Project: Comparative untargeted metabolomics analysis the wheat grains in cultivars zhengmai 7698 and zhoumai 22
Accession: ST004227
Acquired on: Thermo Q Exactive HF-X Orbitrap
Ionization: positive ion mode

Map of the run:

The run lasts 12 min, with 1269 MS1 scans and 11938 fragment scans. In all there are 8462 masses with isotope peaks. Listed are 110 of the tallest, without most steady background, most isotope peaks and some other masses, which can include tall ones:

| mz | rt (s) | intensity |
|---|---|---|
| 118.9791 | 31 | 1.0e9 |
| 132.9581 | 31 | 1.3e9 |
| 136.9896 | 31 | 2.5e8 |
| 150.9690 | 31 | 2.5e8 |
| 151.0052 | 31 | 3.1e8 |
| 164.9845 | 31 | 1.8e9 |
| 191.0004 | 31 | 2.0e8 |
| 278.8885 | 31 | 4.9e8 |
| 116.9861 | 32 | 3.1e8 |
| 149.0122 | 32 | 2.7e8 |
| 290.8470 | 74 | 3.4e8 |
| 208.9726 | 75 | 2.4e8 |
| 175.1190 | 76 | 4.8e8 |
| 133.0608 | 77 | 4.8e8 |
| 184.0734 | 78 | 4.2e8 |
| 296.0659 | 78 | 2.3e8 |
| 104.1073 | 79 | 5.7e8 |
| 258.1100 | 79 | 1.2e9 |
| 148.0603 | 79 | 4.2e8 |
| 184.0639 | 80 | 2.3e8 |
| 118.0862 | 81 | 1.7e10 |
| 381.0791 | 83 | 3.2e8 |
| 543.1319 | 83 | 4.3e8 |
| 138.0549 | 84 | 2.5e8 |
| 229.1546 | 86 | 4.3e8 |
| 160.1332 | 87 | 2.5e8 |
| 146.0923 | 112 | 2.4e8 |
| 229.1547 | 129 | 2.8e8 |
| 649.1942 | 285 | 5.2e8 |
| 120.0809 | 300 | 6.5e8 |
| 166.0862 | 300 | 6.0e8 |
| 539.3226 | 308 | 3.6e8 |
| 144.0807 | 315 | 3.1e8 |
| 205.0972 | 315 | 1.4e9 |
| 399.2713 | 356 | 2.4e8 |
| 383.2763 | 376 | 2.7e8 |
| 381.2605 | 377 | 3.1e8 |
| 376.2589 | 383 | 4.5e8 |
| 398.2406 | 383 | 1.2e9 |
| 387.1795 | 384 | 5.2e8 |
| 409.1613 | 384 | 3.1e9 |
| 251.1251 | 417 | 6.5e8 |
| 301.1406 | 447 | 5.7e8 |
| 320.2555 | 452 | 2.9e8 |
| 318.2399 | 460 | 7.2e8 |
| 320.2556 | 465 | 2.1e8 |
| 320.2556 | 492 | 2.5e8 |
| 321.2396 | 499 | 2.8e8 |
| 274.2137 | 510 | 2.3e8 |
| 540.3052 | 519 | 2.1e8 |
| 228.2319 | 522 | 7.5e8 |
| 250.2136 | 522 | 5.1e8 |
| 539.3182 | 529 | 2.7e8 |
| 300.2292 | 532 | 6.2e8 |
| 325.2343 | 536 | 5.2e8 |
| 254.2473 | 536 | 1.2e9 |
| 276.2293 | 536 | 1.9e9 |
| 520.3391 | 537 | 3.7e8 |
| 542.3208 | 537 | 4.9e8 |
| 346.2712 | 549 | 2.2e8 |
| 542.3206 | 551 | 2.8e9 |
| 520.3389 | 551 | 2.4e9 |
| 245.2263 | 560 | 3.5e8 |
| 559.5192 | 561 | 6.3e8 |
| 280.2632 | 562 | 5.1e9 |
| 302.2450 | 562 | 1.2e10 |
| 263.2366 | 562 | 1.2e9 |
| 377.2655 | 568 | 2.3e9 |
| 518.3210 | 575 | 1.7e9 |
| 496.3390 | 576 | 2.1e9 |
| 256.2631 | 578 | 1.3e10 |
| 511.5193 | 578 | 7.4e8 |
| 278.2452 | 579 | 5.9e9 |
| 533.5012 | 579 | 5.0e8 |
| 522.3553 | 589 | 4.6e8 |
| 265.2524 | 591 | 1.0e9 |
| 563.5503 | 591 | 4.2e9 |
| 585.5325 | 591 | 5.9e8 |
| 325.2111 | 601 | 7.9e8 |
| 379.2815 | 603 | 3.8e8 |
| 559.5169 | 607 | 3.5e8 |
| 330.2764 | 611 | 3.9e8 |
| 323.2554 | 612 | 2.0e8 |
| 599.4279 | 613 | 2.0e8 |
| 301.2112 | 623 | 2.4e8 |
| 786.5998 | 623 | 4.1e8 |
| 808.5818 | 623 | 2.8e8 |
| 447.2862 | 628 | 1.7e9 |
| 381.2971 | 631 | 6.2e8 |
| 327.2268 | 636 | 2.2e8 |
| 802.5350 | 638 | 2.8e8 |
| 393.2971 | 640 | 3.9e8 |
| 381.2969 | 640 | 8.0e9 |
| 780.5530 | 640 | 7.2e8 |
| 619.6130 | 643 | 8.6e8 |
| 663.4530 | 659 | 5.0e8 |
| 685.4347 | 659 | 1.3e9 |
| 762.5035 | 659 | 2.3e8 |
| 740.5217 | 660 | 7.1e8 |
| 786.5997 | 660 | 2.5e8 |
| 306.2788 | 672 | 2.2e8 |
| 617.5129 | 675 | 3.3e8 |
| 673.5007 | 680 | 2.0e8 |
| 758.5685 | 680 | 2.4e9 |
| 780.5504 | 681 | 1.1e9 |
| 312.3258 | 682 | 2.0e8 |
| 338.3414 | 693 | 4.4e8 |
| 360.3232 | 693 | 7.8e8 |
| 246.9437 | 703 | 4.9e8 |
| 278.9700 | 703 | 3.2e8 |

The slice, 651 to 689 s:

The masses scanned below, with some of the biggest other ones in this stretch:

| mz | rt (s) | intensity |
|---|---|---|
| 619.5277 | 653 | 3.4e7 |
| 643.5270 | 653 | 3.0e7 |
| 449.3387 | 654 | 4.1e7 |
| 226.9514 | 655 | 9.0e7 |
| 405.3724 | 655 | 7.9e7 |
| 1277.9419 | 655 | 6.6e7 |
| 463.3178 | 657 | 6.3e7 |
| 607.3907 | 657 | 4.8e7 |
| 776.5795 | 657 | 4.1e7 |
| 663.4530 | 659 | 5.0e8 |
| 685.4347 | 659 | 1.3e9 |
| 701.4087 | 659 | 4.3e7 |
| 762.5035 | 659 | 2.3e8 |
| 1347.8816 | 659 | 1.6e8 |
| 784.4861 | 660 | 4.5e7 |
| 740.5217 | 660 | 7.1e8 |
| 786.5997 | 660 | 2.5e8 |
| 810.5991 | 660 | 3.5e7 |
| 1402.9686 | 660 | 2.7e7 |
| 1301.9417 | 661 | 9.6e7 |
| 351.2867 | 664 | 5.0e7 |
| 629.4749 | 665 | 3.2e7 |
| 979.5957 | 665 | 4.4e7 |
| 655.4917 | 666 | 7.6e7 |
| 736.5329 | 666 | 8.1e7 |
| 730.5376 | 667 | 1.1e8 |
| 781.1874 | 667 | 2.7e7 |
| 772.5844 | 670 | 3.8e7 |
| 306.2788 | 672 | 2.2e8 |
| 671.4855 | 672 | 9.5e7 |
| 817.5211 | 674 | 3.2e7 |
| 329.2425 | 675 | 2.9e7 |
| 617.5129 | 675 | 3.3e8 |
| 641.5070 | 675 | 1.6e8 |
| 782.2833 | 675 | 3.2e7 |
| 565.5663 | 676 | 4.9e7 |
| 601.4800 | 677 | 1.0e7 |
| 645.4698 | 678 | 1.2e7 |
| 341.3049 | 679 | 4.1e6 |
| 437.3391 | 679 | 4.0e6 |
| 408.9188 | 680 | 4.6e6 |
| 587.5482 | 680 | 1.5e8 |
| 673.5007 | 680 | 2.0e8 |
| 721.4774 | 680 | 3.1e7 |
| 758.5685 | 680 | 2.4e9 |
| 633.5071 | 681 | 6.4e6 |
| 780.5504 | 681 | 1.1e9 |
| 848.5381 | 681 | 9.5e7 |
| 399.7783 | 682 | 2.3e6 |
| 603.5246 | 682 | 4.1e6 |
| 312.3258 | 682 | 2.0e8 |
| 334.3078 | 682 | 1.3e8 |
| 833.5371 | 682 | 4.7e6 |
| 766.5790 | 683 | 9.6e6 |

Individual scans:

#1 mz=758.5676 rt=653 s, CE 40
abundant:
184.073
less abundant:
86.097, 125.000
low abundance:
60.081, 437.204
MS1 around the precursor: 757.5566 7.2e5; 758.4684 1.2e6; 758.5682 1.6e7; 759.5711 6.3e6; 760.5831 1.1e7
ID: phosphatidylcholine; PC 34:2; C42H80NO8P; [M+H]+.
Peaks:
  86.097: C5H12N+
  125.000: C2H6O4P+
  184.073: C5H15NO4P+

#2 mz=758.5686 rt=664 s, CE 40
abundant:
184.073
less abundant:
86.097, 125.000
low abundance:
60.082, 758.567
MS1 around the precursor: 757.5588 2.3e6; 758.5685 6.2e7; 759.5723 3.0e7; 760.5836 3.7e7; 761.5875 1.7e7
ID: Fragments are those of a phosphatidylcholine. Mass fits PC 34:2, C42H80NO8P, as [M+H]+.
Peaks:
  86.097: C5H12N+
  125.000: C2H6O4P+
  184.073: C5H15NO4P+
  758.567: C42H81NO8P+ (precursor)

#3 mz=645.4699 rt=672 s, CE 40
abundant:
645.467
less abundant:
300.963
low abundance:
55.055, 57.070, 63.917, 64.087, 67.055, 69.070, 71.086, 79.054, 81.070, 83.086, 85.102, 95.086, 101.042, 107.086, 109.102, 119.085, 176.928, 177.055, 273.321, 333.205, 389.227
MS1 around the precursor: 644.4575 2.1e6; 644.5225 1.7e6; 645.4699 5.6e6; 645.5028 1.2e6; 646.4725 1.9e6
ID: Low-mass fragments fit 109.102 C8H13+, 107.086 C8H11+, 95.086 C7H11+, 85.102 C6H13+, 83.086 C6H11+, 81.070 C6H9+, 79.054 C6H7+, 71.086 C5H11+, 69.070 C5H9+, 67.055 C5H7+, 57.070 C4H9+, 55.055 C4H7+. Formula: undetermined. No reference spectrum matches.

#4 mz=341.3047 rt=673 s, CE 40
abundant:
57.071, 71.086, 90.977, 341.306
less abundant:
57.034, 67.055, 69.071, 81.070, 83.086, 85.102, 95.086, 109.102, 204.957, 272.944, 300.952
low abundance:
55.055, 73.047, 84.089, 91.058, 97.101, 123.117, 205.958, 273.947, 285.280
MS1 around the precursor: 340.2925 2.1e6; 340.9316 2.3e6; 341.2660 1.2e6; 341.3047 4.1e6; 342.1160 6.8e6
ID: Ion formula C21H41O3+; adduct and structure open. Estimated probability 0.97. Class: Glycerolipids. Possibly formed in the source.
Peaks:
  55.055: C4H7+
  57.034: C3H5O+
  57.071: C4H9+
  67.055: C5H7+
  69.071: C5H9+
  71.086: C5H11+
  81.070: C6H9+
  83.086: C6H11+
  85.102: C6H13+
  95.086: C7H11+
  97.101: C7H13+
  109.102: C8H13+
  123.117: C9H15+
  285.280: C18H37O2+ (loss of C3H4O)
  341.306: C21H41O3+ (precursor)

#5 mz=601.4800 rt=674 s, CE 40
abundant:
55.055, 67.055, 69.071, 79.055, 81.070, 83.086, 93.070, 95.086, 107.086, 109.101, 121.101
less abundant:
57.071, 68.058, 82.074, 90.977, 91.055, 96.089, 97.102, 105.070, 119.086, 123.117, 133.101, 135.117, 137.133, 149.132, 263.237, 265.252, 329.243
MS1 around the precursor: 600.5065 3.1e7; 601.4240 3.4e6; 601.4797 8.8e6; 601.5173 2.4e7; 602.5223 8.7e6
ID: Tentative composition C36H66NaO5+. The spectrum may be mixed.
Peaks:
  55.055: C4H7+
  57.071: C4H9+
  67.055: C5H7+
  69.071: C5H9+
  79.055: C6H7+
  81.070: C6H9+
  83.086: C6H11+
  91.055: C7H7+
  93.070: C7H9+
  95.086: C7H11+
  97.102: C7H13+
  105.070: C8H9+
  107.086: C8H11+
  109.101: C8H13+
  119.086: C9H11+
  121.101: C9H13+
  123.117: C9H15+
  133.101: C10H13+
  135.117: C10H15+
  137.133: C10H17+
  149.132: C11H17+

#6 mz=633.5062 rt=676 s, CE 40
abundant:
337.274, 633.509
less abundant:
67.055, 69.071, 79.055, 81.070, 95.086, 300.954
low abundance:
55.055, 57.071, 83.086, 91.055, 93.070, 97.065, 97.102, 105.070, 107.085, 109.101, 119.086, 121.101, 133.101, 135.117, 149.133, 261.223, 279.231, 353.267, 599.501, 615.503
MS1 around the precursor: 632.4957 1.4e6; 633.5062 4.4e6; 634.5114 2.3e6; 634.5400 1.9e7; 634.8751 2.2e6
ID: Tentative composition C39H69O6+. This ion alone may not settle the call. Estimated probability 0.86.
Peaks:
  55.055: C4H7+
  57.071: C4H9+
  67.055: C5H7+
  69.071: C5H9+
  79.055: C6H7+
  81.070: C6H9+
  83.086: C6H11+
  91.055: C7H7+
  93.070: C7H9+
  95.086: C7H11+
  97.065: C6H9O+
  97.102: C7H13+
  105.070: C8H9+
  107.085: C8H11+
  109.101: C8H13+
  119.086: C9H11+
  121.101: C9H13+
  133.101: C10H13+
  135.117: C10H15+
  149.133: C11H17+
  261.223: C18H29O+
  279.231: C18H31O2+
  337.274: C21H37O3+
  615.503: C39H67O5+ (loss of H2O)
  633.509: C39H69O6+ (precursor)

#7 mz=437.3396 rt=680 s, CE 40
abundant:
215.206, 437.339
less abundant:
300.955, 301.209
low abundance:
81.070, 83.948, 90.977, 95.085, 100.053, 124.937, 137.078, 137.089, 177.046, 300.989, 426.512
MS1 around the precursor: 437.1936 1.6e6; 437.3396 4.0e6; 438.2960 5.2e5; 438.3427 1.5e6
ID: Ion formula C28H46NaO2+; adduct and structure open. This ion alone may not settle the call.

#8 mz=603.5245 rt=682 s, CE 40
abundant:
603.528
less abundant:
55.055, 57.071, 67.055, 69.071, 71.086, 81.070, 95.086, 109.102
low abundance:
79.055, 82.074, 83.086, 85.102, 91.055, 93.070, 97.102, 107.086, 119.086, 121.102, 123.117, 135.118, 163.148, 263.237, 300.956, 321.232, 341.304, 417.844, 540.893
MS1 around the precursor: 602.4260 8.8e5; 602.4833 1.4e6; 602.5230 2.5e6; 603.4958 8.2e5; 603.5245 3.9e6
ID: Tentative composition C39H69O4+.

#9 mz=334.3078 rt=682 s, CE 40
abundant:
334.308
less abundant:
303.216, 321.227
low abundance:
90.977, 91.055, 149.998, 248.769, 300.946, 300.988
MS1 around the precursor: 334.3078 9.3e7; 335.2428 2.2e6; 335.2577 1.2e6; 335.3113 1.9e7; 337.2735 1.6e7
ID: Ion formula C20H41NNaO+; adduct and structure open. This ion alone may not settle the call.

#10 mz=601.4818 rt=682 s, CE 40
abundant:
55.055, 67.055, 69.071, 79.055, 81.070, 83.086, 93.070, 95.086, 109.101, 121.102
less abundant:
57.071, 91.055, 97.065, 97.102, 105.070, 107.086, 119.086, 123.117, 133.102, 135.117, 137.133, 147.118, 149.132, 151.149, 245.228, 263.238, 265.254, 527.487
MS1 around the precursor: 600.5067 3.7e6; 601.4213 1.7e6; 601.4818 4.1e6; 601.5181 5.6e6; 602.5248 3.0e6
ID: Tentative composition C36H66NaO5+. The spectrum may be mixed.
Peaks:
  55.055: C4H7+
  57.071: C4H9+
  67.055: C5H7+
  69.071: C5H9+
  79.055: C6H7+
  81.070: C6H9+
  83.086: C6H11+
  91.055: C7H7+
  93.070: C7H9+
  95.086: C7H11+
  97.065: C6H9O+
  97.102: C7H13+
  105.070: C8H9+
  107.086: C8H11+
  109.101: C8H13+
  119.086: C9H11+
  121.102: C9H13+
  123.117: C9H15+
  133.102: C10H13+
  135.117: C10H15+
  137.133: C10H17+
  147.118: C11H15+
  149.132: C11H17+
  151.149: C11H19+
  245.228: C18H29+
  263.238: C18H31O+
  265.254: C18H33O+

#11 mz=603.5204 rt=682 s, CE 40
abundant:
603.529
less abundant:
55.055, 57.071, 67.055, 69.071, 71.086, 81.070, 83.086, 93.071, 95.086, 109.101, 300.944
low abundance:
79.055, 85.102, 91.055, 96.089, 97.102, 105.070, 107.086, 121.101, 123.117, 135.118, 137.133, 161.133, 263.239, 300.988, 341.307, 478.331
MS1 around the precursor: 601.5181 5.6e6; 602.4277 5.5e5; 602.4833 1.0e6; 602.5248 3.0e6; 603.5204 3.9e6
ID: Formula candidates: C35H71O7+, score 0.76. The first would be C35H70O7 as [M+H]+. Under C35H71O7+: fragment formulas: 341.307 C21H41O3+, 161.133 C12H17+, 137.133 C10H17+, 135.118 C10H15+, 123.117 C9H15+, 121.101 C9H13+, 109.101 C8H13+, 107.086 C8H11+, 105.070 C8H9+, 97.102 C7H13+, 95.086 C7H11+, 93.071 C7H9+, 91.055 C7H7+, 85.102 C6H13+, 83.086 C6H11+, 81.070 C6H9+, 79.055 C6H7+, 71.086 C5H11+, 69.071 C5H9+, 67.055 C5H7+, 57.071 C4H9+, 55.055 C4H7+. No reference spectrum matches.

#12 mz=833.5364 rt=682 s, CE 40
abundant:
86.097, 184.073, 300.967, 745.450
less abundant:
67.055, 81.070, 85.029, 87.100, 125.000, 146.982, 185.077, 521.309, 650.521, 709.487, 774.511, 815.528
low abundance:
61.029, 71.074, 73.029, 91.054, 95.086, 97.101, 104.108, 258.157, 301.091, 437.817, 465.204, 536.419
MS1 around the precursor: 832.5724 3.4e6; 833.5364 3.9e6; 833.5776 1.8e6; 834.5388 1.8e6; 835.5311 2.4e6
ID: Low-mass fragments fit 86.097 C5H12N+, 85.029 C4H5O2+, 81.070 C6H9+, 67.055 C5H7+. Formula: undetermined. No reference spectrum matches.

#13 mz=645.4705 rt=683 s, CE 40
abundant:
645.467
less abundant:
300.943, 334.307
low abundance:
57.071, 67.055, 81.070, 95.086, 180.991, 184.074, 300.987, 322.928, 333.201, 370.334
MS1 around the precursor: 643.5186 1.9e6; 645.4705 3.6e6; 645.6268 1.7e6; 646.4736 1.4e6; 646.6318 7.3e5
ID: Low-mass fragments fit 95.086 C7H11+, 81.070 C6H9+, 67.055 C5H7+, 57.071 C4H9+. Formula: undetermined. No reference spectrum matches.

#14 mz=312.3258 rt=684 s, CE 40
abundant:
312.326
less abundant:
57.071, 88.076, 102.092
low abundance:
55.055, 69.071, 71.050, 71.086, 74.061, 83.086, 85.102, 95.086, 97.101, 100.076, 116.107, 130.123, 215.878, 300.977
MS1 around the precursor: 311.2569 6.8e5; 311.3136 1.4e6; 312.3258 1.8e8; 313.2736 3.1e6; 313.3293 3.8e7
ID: Tentatively Icosanamide, CCCCCCCCCCCCCCCCCCCC(N)=O or a related isomer (C20H41NO, [M+H]+). Estimated probability 0.53. Class: Fatty Acyls.
Peaks:
  55.055: C4H7+
  57.071: C4H9+
  69.071: C5H9+
  71.050: C4H7O+
  71.086: C5H11+
  74.061: C3H8NO+
  83.086: C6H11+
  85.102: C6H13+
  88.076: C4H10NO+
  95.086: C7H11+
  97.101: C7H13+
  100.076: C5H10NO+
  102.092: C5H12NO+
  116.107: C6H14NO+ (loss of C14H28)
  130.123: C7H16NO+ (loss of C13H26)
  312.326: C20H42NO+ (precursor)
Possible structures for C20H41NO [M+H]+ (probability):
  Icosanamide, CCCCCCCCCCCCCCCCCCCC(N)=O 0.35
  none of these 0.65

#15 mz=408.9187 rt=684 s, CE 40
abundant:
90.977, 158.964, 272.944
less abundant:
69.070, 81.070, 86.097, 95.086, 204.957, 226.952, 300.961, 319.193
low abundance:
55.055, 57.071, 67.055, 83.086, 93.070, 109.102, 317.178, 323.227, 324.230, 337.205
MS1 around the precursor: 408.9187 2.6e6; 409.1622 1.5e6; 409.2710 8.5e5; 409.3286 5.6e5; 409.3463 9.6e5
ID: Low-mass fragments fit 95.086 C7H11+, 86.097 C5H12N+, 81.070 C6H9+, 69.070 C5H9+. Formula: undetermined. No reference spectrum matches. The spectrum may be mixed.

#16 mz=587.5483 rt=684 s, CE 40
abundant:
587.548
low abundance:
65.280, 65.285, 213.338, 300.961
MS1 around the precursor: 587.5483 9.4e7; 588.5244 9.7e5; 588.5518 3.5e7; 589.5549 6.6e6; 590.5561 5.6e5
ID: Ion formula C36H72N2NaO2+; adduct and structure open. This ion alone may not settle the call.

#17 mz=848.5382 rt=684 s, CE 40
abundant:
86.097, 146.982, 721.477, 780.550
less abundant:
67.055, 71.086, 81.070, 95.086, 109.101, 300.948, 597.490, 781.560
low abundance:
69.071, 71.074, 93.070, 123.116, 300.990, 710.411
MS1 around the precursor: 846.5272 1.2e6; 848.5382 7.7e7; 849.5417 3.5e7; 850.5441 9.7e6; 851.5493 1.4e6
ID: Low-mass fragments fit 109.101 C8H13+, 95.086 C7H11+, 86.097 C5H12N+, 81.070 C6H9+, 71.086 C5H11+, 67.055 C5H7+. Commonly read as 86.097 (leucine or isoleucine immonium), though other structures fit. Formula: undetermined. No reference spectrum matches.

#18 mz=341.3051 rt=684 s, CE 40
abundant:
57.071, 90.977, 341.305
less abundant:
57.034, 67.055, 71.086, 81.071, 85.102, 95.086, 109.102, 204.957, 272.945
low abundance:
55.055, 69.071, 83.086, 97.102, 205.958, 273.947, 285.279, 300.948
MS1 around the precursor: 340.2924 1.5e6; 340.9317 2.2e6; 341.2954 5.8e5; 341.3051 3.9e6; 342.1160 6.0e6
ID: Ion formula C21H41O3+; adduct and structure open. Possibly formed in the source.

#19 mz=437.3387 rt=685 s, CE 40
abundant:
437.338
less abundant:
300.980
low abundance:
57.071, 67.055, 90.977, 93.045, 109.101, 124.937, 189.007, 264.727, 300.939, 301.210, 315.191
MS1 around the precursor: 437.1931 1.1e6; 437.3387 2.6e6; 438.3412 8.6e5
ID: Ion formula C28H46NaO2+; adduct and structure open. This ion alone may not settle the call.

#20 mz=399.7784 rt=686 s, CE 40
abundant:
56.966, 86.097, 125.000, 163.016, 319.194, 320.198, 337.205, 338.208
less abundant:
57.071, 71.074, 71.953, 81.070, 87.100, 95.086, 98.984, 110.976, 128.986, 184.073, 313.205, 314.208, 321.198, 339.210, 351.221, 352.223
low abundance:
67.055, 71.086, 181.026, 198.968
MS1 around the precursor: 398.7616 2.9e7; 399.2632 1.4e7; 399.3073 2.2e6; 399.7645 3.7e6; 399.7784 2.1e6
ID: Low-mass fragments fit 95.086 C7H11+, 86.097 C5H12N+, 81.070 C6H9+, 57.071 C4H9+. Formula: undetermined. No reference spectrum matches. The spectrum may be mixed.

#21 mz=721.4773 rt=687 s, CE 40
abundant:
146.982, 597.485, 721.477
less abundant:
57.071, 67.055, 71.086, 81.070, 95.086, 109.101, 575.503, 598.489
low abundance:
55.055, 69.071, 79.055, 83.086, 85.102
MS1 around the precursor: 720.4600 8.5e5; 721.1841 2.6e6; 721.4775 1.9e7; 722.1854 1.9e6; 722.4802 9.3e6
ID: Low-mass fragments fit 109.101 C8H13+, 95.086 C7H11+, 81.070 C6H9+, 71.086 C5H11+, 67.055 C5H7+, 57.071 C4H9+. Formula candidates: C39H71NaO8P+, score 0.43. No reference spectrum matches.

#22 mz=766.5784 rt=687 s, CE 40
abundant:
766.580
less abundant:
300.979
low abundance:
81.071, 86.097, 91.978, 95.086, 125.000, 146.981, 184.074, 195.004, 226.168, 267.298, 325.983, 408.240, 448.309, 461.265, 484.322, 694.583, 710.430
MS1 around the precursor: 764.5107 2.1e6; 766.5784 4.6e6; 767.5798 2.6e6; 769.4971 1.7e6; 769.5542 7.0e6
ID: Low-mass fragments fit 95.086 C7H11+, 86.097 C5H12N+, 81.071 C6H9+. Formula: undetermined. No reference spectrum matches.

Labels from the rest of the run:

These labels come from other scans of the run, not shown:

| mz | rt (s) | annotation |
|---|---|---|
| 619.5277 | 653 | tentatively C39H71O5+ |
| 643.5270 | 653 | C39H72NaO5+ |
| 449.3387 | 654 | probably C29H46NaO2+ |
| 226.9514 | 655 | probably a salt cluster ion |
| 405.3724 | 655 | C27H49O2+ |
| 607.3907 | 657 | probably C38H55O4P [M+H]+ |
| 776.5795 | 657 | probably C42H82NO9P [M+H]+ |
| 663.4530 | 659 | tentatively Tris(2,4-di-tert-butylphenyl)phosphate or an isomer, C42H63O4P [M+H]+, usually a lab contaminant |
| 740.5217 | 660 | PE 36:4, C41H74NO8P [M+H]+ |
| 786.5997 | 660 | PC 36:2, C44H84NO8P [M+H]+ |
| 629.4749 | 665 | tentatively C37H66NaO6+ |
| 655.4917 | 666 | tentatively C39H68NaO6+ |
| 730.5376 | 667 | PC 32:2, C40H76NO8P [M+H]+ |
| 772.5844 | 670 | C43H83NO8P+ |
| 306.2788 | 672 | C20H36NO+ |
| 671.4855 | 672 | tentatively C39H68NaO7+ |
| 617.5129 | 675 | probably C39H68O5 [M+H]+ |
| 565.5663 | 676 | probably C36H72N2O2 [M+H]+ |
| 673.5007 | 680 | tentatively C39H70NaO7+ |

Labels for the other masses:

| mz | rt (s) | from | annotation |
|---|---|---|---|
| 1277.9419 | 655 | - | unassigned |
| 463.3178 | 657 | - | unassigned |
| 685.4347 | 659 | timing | probably [M+Na]+ of the molecule that gives 663.4530 (tentatively Tris(2,4-di-tert-butylphenyl)phosphate or an isomer), usually a lab contaminant |
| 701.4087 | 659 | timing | probably [M+K]+ of the molecule that gives 663.4530 (tentatively Tris(2,4-di-tert-butylphenyl)phosphate or an isomer), usually a lab contaminant |
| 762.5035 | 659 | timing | probably [M+Na]+ of the molecule that gives 740.5217 (PE 36:4) |
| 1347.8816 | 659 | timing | probably [2M+Na]+ of the molecule that gives 663.4530 (tentatively Tris(2,4-di-tert-butylphenyl)phosphate or an isomer), usually a lab contaminant |
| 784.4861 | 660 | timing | probably [M+2Na-H]+ of the molecule that gives 740.5217 (PE 36:4) |
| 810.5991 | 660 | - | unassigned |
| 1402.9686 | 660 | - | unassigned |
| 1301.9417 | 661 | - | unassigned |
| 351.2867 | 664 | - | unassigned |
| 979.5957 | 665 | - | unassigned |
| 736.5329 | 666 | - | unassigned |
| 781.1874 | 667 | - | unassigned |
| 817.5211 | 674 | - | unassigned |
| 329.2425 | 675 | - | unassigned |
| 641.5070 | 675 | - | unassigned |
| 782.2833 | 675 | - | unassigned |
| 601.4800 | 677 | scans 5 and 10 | tentatively C36H66NaO5+ (the spectrum may be mixed) |
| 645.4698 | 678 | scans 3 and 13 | unassigned |
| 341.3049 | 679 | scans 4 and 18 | C21H41O3+ |
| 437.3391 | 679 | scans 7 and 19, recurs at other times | probably C28H46NaO2+ (perhaps background, or a peak's tail) |
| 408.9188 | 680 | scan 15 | unassigned |
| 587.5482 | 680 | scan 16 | probably C36H72N2NaO2+ |
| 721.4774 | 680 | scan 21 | unassigned |
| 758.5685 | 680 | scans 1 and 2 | PC 34:2, C42H80NO8P [M+H]+ |
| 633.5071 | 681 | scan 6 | tentatively C39H69O6+ |
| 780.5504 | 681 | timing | probably [M+Na]+ of the molecule that gives 758.5685 (PC 34:2) |
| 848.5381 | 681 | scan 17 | unassigned |
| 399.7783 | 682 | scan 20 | unassigned |
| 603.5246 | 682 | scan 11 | unassigned |
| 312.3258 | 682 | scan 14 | tentatively Icosanamide or an isomer, C20H41NO [M+H]+ |
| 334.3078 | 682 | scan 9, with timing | probably [M+Na]+ of the molecule that gives 312.3258 (tentatively Icosanamide or an isomer) |
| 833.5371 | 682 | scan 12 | unassigned |
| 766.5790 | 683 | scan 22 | unassigned |

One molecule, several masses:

- At 659 s, 4 masses probably come from one molecule, tentatively Tris(2,4-di-tert-butylphenyl)phosphate or an isomer (C42H63O4P), usually a lab contaminant: 663.4530 [M+H]+, 685.4347 [M+Na]+, 701.4087 [M+K]+ and 1347.8816 [2M+Na]+.
- At 660 s, 3 masses probably come from one molecule, PE 36:4 (C41H74NO8P): 740.5217 [M+H]+, 762.5035 [M+Na]+ and 784.4861 [M+2Na-H]+.
- At 680 s, 2 masses probably come from one molecule, PC 34:2 (C42H80NO8P): 758.5685 [M+H]+ and 780.5504 [M+Na]+.
- At 682 s, 2 masses probably come from one molecule, tentatively Icosanamide or an isomer (C20H41NO): 312.3258 [M+H]+ and 334.3078 [M+Na]+.